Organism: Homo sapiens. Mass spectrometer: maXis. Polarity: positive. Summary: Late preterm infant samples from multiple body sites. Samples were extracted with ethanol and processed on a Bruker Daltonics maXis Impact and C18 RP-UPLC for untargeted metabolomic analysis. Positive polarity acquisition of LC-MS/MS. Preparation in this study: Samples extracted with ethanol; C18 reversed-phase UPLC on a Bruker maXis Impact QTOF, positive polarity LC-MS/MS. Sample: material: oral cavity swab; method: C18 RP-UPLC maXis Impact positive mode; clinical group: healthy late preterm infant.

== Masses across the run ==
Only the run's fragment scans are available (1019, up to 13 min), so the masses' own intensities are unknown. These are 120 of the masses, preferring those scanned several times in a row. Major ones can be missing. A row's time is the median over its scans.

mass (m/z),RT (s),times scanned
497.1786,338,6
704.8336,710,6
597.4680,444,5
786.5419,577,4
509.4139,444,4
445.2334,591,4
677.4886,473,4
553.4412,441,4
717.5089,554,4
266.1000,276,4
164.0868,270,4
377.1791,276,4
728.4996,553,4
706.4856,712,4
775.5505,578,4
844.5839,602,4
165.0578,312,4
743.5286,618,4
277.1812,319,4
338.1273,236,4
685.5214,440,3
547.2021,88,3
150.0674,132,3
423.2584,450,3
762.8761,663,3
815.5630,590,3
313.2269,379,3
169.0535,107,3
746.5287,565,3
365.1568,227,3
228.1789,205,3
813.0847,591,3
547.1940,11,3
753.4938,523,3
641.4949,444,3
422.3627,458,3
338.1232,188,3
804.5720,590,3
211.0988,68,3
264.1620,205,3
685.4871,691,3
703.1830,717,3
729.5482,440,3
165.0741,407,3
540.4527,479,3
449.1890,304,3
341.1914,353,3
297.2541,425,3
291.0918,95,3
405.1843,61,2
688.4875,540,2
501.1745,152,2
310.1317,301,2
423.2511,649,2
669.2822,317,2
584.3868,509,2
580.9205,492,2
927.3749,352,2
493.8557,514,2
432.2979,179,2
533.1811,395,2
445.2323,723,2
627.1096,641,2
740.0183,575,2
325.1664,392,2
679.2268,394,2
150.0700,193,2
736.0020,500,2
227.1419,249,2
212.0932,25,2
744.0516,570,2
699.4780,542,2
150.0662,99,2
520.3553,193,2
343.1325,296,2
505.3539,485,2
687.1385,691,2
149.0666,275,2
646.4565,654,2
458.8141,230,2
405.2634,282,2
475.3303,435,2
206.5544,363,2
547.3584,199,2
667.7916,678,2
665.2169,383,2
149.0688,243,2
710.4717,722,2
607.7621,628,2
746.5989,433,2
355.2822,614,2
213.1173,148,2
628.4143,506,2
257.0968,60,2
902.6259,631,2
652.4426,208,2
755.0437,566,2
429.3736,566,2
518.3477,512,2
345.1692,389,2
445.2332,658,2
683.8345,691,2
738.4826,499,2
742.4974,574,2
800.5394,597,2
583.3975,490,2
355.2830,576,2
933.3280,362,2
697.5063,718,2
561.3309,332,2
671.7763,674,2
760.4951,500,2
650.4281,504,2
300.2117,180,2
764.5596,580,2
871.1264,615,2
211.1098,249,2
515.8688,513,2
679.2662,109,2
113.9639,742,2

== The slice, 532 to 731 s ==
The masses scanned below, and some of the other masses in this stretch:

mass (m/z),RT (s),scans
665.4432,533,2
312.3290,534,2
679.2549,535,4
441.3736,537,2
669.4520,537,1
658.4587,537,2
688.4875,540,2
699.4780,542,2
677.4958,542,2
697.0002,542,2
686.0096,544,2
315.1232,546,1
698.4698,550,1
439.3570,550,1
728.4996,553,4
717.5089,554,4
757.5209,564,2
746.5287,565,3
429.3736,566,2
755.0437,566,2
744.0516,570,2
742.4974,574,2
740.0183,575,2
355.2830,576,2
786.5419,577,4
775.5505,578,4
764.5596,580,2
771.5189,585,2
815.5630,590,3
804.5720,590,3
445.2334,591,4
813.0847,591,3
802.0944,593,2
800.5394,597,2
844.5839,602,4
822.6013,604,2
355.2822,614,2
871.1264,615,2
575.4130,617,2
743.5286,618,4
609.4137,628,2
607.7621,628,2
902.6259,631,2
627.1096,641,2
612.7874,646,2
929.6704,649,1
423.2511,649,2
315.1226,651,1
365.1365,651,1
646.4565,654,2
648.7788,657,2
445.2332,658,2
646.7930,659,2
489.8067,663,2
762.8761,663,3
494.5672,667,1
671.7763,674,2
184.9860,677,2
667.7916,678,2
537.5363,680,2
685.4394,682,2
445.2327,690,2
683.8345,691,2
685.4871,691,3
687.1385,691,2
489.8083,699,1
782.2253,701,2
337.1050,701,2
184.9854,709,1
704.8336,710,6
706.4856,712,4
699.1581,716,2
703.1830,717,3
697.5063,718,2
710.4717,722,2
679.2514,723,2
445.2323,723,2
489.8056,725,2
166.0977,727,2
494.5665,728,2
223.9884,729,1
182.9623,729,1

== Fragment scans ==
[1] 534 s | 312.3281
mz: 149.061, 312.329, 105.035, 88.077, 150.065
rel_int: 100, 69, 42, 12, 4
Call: Composition C20H42NO+; not identified further. A better scan would help confirm this.

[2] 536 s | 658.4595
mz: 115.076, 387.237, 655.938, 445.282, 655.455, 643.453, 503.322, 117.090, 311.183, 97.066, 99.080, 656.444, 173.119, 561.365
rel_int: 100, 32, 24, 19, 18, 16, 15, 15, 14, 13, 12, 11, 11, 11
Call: Formula candidates: C46H60NO2+ 0.10.

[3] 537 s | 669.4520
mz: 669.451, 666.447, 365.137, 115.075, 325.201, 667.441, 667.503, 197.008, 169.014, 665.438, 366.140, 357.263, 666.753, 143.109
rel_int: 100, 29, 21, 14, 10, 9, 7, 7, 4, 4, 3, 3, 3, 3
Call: Ion formula probably C35H67NaO8P+. This ion alone may not settle the call.

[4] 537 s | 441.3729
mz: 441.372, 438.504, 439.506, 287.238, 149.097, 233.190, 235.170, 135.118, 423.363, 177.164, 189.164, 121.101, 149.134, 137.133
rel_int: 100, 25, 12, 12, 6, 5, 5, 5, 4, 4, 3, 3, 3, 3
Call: Composition C30H49O2+; not identified further. Estimated probability 1.00.
Peaks: m/z 441.372 C30H49O2+ precursor; m/z 423.363 C30H47O+ (loss of H2O); m/z 287.238 C20H31O+; m/z 235.170 C15H23O2+; m/z 233.190 C16H25O+; m/z 189.164 C14H21+; m/z 177.164 C13H21+; m/z 149.134 C11H17+; m/z 149.097 C10H13O+; m/z 137.133 C10H17+; m/z 135.118 C10H15+; m/z 121.101 C9H13+

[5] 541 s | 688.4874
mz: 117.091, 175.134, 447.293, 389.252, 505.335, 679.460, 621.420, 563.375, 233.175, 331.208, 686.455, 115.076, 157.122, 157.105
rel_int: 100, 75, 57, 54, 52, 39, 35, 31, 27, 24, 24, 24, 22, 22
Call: Formula candidates: C37H71NO8P+ 0.13.

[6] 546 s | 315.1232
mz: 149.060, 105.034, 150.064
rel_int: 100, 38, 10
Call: Likely Diethylene glycol dibenzoate, O=C(OCCOCCOC(=O)c1ccccc1)c1ccccc1 or a close isomer (C18H18O5, [M+H]+). Estimated probability 0.89.
Peaks: m/z 149.060 C9H9O2+; m/z 105.034 C7H5O+
Candidates for C18H18O5 [M+H]+, with the chance of each: Diethylene glycol dibenzoate, O=C(OCCOCCOC(=O)c1ccccc1)c1ccccc1, p=0.42; other, p=0.58

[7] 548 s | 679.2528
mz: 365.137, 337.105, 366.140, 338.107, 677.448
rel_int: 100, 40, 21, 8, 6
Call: Formula candidates: C40H39O10+ 0.14.

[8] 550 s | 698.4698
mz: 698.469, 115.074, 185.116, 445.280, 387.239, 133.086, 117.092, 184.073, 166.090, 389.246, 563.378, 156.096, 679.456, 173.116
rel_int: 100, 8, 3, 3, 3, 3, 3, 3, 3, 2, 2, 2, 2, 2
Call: Tentatively the lipid PC 30:4 (C38H68NO8P, [M+H]+). A better scan would help confirm this. Estimated probability 0.65.
Peaks: m/z 698.469 C38H69NO8P+ precursor; m/z 563.378 C29H56O8P+; m/z 389.246 C20H38O5P+; m/z 185.116 C10H17O3+; m/z 184.073 C5H15NO4P+; m/z 173.116 C9H17O3+; m/z 117.092 C6H13O2+; m/z 115.074 C6H11O2+

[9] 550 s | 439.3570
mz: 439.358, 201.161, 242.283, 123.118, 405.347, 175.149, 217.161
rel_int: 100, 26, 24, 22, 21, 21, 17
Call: Composition C30H47O2+; not identified further. A better scan would help confirm this.

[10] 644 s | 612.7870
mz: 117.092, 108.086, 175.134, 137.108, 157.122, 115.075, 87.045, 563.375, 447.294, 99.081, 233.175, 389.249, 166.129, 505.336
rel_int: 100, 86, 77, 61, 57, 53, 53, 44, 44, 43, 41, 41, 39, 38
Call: By mass alone: 137.108 C8H13N2+, 87.045 C4H7O2+.

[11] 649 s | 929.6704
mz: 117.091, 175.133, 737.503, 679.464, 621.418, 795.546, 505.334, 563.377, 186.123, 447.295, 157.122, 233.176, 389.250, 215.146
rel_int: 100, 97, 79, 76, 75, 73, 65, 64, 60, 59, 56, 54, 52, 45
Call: Unassigned.

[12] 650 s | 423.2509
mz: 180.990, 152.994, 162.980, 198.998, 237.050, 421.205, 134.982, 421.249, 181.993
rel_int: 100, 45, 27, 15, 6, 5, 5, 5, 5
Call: Tentatively dibutyl 2-dibutoxyphosphorylbutanedioate, CCCCOC(=O)CC(C(=O)OCCCC)P(=O)(OCCCC)OCCCC (C20H39O7P, [M+H]+). A better scan would help confirm this. Estimated probability 0.57.
Peaks: m/z 198.998 C4H8O7P+; m/z 180.990 C4H6O6P+; m/z 162.980 C4H4O5P+; m/z 152.994 C3H6O5P+
Candidates for C20H39O7P [M+H]+, with the chance of each: dibutyl 2-dibutoxyphosphorylbutanedioate, CCCCOC(=O)CC(C(=O)OCCCC)P(=O)(OCCCC)OCCCC, p=0.57; other, p=0.43

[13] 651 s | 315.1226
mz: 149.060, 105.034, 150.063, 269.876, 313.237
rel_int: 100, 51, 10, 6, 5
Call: Likely Diethylene glycol dibenzoate, O=C(OCCOCCOC(=O)c1ccccc1)c1ccccc1 or a close isomer (C18H18O5, [M+H]+). Estimated probability 0.89.
Peaks: m/z 149.060 C9H9O2+; m/z 105.034 C7H5O+
Candidates for C18H18O5 [M+H]+, with the chance of each: Diethylene glycol dibenzoate, O=C(OCCOCCOC(=O)c1ccccc1)c1ccccc1, p=0.42; other, p=0.58

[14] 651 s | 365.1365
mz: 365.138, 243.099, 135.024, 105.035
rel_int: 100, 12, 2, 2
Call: C20H22NaO5+; most likely C20H22O5 as [M+Na]+. No structure assigned. Estimated probability 0.71.
Peaks: m/z 365.138 C20H22NaO5+ precursor; m/z 243.099 C13H16NaO3+; m/z 105.035 C7H5O+

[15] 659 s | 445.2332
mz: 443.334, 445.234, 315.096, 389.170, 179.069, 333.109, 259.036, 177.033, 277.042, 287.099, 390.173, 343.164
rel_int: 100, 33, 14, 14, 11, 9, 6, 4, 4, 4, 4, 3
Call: Ion formula probably C20H39NaO7P+. Some main peaks are unassigned, so the spectrum may be mixed.

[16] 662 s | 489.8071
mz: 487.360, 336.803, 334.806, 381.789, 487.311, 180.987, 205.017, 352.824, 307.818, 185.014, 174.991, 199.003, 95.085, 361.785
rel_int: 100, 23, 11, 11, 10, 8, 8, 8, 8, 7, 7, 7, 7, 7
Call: Likely inorganic or metal-containing ion. A better scan would help confirm this. Estimated probability 0.78.

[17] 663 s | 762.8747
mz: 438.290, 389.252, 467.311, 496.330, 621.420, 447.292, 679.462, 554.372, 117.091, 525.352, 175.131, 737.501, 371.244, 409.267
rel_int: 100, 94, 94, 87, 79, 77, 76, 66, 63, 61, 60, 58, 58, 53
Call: No confident match or formula.

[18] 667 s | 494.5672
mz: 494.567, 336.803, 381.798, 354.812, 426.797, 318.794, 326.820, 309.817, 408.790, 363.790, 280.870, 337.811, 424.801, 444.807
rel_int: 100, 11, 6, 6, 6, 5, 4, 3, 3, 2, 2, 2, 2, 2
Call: Likely inorganic or metal-containing ion. Estimated probability 0.80.

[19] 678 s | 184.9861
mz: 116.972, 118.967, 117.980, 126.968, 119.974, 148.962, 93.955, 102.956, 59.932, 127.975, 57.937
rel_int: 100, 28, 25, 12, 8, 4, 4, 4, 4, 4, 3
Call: Likely inorganic or metal-containing ion. Estimated probability 0.80.

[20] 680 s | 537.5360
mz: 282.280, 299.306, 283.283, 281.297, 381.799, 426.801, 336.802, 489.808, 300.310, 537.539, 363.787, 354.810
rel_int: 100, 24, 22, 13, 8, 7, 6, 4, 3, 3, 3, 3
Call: Tentatively N-[2-(hexadecanoylamino)ethyl]hexadecanamide, CCCCCCCCCCCCCCCC(=O)NCCNC(=O)CCCCCCCCCCCCCCC or a related isomer (C34H68N2O2, [M+H]+). Estimated probability 0.66.
Peaks: m/z 537.539 C34H69N2O2+ precursor; m/z 299.306 C18H39N2O+; m/z 282.280 C18H36NO+; m/z 281.297 C18H37N2+

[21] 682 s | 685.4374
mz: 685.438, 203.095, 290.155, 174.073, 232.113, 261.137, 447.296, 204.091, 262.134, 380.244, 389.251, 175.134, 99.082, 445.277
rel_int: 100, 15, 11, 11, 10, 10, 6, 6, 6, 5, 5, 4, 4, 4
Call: Ion formula probably C42H63NaO4P+. This ion alone may not settle the call.

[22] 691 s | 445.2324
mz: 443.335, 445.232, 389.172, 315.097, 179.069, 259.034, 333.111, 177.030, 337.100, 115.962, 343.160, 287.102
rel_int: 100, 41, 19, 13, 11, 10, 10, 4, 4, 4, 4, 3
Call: Ion formula probably C20H39NaO7P+.

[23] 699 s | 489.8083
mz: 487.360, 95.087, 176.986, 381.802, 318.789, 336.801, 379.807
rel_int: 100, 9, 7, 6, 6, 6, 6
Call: Likely inorganic or metal-containing ion. Estimated probability 0.80.

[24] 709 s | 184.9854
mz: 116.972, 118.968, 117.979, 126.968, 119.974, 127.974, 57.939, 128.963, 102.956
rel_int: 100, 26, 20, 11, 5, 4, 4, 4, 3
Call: Likely inorganic or metal-containing ion. Estimated probability 0.80.

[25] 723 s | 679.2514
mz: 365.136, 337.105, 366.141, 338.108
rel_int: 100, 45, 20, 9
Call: Formula candidates: C40H39O10+ 0.12.

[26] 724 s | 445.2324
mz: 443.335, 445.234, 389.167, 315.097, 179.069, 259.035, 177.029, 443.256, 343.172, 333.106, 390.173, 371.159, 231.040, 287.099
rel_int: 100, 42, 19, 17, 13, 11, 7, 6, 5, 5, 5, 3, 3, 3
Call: Ion formula probably C20H39NaO7P+.

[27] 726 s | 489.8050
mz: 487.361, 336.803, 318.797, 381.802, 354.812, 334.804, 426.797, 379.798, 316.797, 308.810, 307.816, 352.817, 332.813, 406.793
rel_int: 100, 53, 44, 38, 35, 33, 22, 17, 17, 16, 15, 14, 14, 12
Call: Likely inorganic or metal-containing ion. Estimated probability 0.80.

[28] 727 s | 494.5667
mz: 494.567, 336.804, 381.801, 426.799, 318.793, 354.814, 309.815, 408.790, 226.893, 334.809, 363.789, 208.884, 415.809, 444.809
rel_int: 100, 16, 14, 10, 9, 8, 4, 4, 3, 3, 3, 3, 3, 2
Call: Likely inorganic or metal-containing ion. Estimated probability 0.80.

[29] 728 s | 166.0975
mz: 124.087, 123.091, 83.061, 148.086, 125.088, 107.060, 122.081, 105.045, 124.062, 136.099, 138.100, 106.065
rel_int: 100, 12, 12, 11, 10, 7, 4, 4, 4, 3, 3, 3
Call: C8H12N3O+; most likely C8H11N3O as [M+H]+. No structure assigned. Estimated probability 0.80.
Peaks: m/z 148.086 C8H10N3+ (loss of H2O); m/z 124.087 C6H10N3+ (loss of C2H2O); m/z 123.091 C7H11N2+ (loss of HNCO); m/z 107.060 C6H7N2+ (loss of C2H5NO); m/z 83.061 C4H7N2+ (loss of C4H5NO)
Candidates for C8H11N3O [M+H]+, with the chance of each: N-(2,4-diaminophenyl)acetamide, CC(=O)Nc1ccc(N)cc1N, p=0.06; CC(=O)Nc1ccc(C)c(N)n1 (in silico), p=0.05; CC(=O)Nc1nc(N)ccc1C (in silico), p=0.04; CC(=O)Nc1cc(C)cc(N)n1 (in silico), p=0.04; other, p=0.81

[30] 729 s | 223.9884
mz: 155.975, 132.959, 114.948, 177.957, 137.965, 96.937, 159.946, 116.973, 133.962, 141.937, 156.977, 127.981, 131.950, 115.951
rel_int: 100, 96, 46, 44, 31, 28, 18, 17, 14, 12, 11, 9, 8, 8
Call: Likely inorganic or metal-containing ion. Estimated probability 0.80.

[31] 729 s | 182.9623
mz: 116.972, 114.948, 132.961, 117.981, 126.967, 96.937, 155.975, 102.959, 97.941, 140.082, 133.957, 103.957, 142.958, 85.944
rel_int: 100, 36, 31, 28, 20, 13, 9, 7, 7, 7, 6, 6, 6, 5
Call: Likely inorganic or metal-containing ion. Estimated probability 0.80.

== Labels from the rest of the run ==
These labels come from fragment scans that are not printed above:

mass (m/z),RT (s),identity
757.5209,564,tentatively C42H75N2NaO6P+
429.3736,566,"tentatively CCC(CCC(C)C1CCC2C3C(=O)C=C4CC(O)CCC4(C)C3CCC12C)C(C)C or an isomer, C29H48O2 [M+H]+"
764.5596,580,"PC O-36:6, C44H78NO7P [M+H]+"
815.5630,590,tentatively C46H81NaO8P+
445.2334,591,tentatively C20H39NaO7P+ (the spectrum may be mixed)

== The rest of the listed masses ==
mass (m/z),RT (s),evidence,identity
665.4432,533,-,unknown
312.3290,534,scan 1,probably C20H42NO+
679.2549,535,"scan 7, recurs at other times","unknown (perhaps background, or a peak's tail)"
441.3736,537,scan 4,C30H49O2+
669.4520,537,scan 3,tentatively C35H67NaO8P+
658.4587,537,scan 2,unknown
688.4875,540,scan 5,unknown
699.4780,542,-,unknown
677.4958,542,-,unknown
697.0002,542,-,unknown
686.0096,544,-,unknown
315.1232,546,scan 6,"likely Diethylene glycol dibenzoate or an isomer, C18H18O5 [M+H]+, usually a lab contaminant"
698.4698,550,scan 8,"tentatively PC 30:4, C38H68NO8P [M+H]+"
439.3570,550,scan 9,probably C30H47O2+
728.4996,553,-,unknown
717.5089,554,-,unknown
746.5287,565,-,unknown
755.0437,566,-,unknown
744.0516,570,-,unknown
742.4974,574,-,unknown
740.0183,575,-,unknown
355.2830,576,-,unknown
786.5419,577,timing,probably [M+Na]+ of the molecule that gives 764.5596 (PC O-36:6)
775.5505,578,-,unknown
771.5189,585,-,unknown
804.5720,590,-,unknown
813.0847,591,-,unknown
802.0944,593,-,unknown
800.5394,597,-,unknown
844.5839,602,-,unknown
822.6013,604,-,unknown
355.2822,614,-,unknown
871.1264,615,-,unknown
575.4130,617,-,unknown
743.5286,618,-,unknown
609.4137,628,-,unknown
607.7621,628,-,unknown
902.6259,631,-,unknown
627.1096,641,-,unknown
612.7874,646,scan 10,unknown
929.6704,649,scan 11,unknown
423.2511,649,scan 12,"tentatively dibutyl 2-dibutoxyphosphorylbutanedioate, C20H39O7P [M+H]+, usually a lab contaminant"
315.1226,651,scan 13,"likely Diethylene glycol dibenzoate or an isomer, C18H18O5 [M+H]+, usually a lab contaminant"
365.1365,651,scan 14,probably C20H22O5 [M+Na]+
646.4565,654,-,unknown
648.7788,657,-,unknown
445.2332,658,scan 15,tentatively C20H39NaO7P+ (the spectrum may be mixed)
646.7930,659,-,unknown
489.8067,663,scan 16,probably an inorganic or metal-containing ion
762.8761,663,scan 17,unknown
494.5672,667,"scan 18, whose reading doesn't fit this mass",unknown
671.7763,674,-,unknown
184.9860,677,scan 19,probably an inorganic or metal-containing ion
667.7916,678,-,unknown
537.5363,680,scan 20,"tentatively N-[2-(hexadecanoylamino)ethyl]hexadecanamide or an isomer, C34H68N2O2 [M+H]+, usually a lab contaminant"
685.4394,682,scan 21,tentatively C42H63NaO4P+
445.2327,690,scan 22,tentatively C20H39NaO7P+
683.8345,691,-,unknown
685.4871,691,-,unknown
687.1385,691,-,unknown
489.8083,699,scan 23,probably an inorganic or metal-containing ion
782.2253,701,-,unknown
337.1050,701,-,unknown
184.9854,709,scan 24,probably an inorganic or metal-containing ion
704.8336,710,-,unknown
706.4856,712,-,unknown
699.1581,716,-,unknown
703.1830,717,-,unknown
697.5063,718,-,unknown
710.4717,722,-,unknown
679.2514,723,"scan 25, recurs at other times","unknown (perhaps background, or a peak's tail)"
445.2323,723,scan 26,tentatively C20H39NaO7P+
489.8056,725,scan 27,probably an inorganic or metal-containing ion
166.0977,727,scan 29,probably C8H11N3O [M+H]+
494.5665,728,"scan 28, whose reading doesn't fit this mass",unknown
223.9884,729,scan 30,probably an inorganic or metal-containing ion
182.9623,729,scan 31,probably an inorganic or metal-containing ion

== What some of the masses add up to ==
- At 580 s, 2 masses probably come from one molecule, PC O-36:6 (C44H78NO7P): 764.5596 [M+H]+ and 786.5419 [M+Na]+.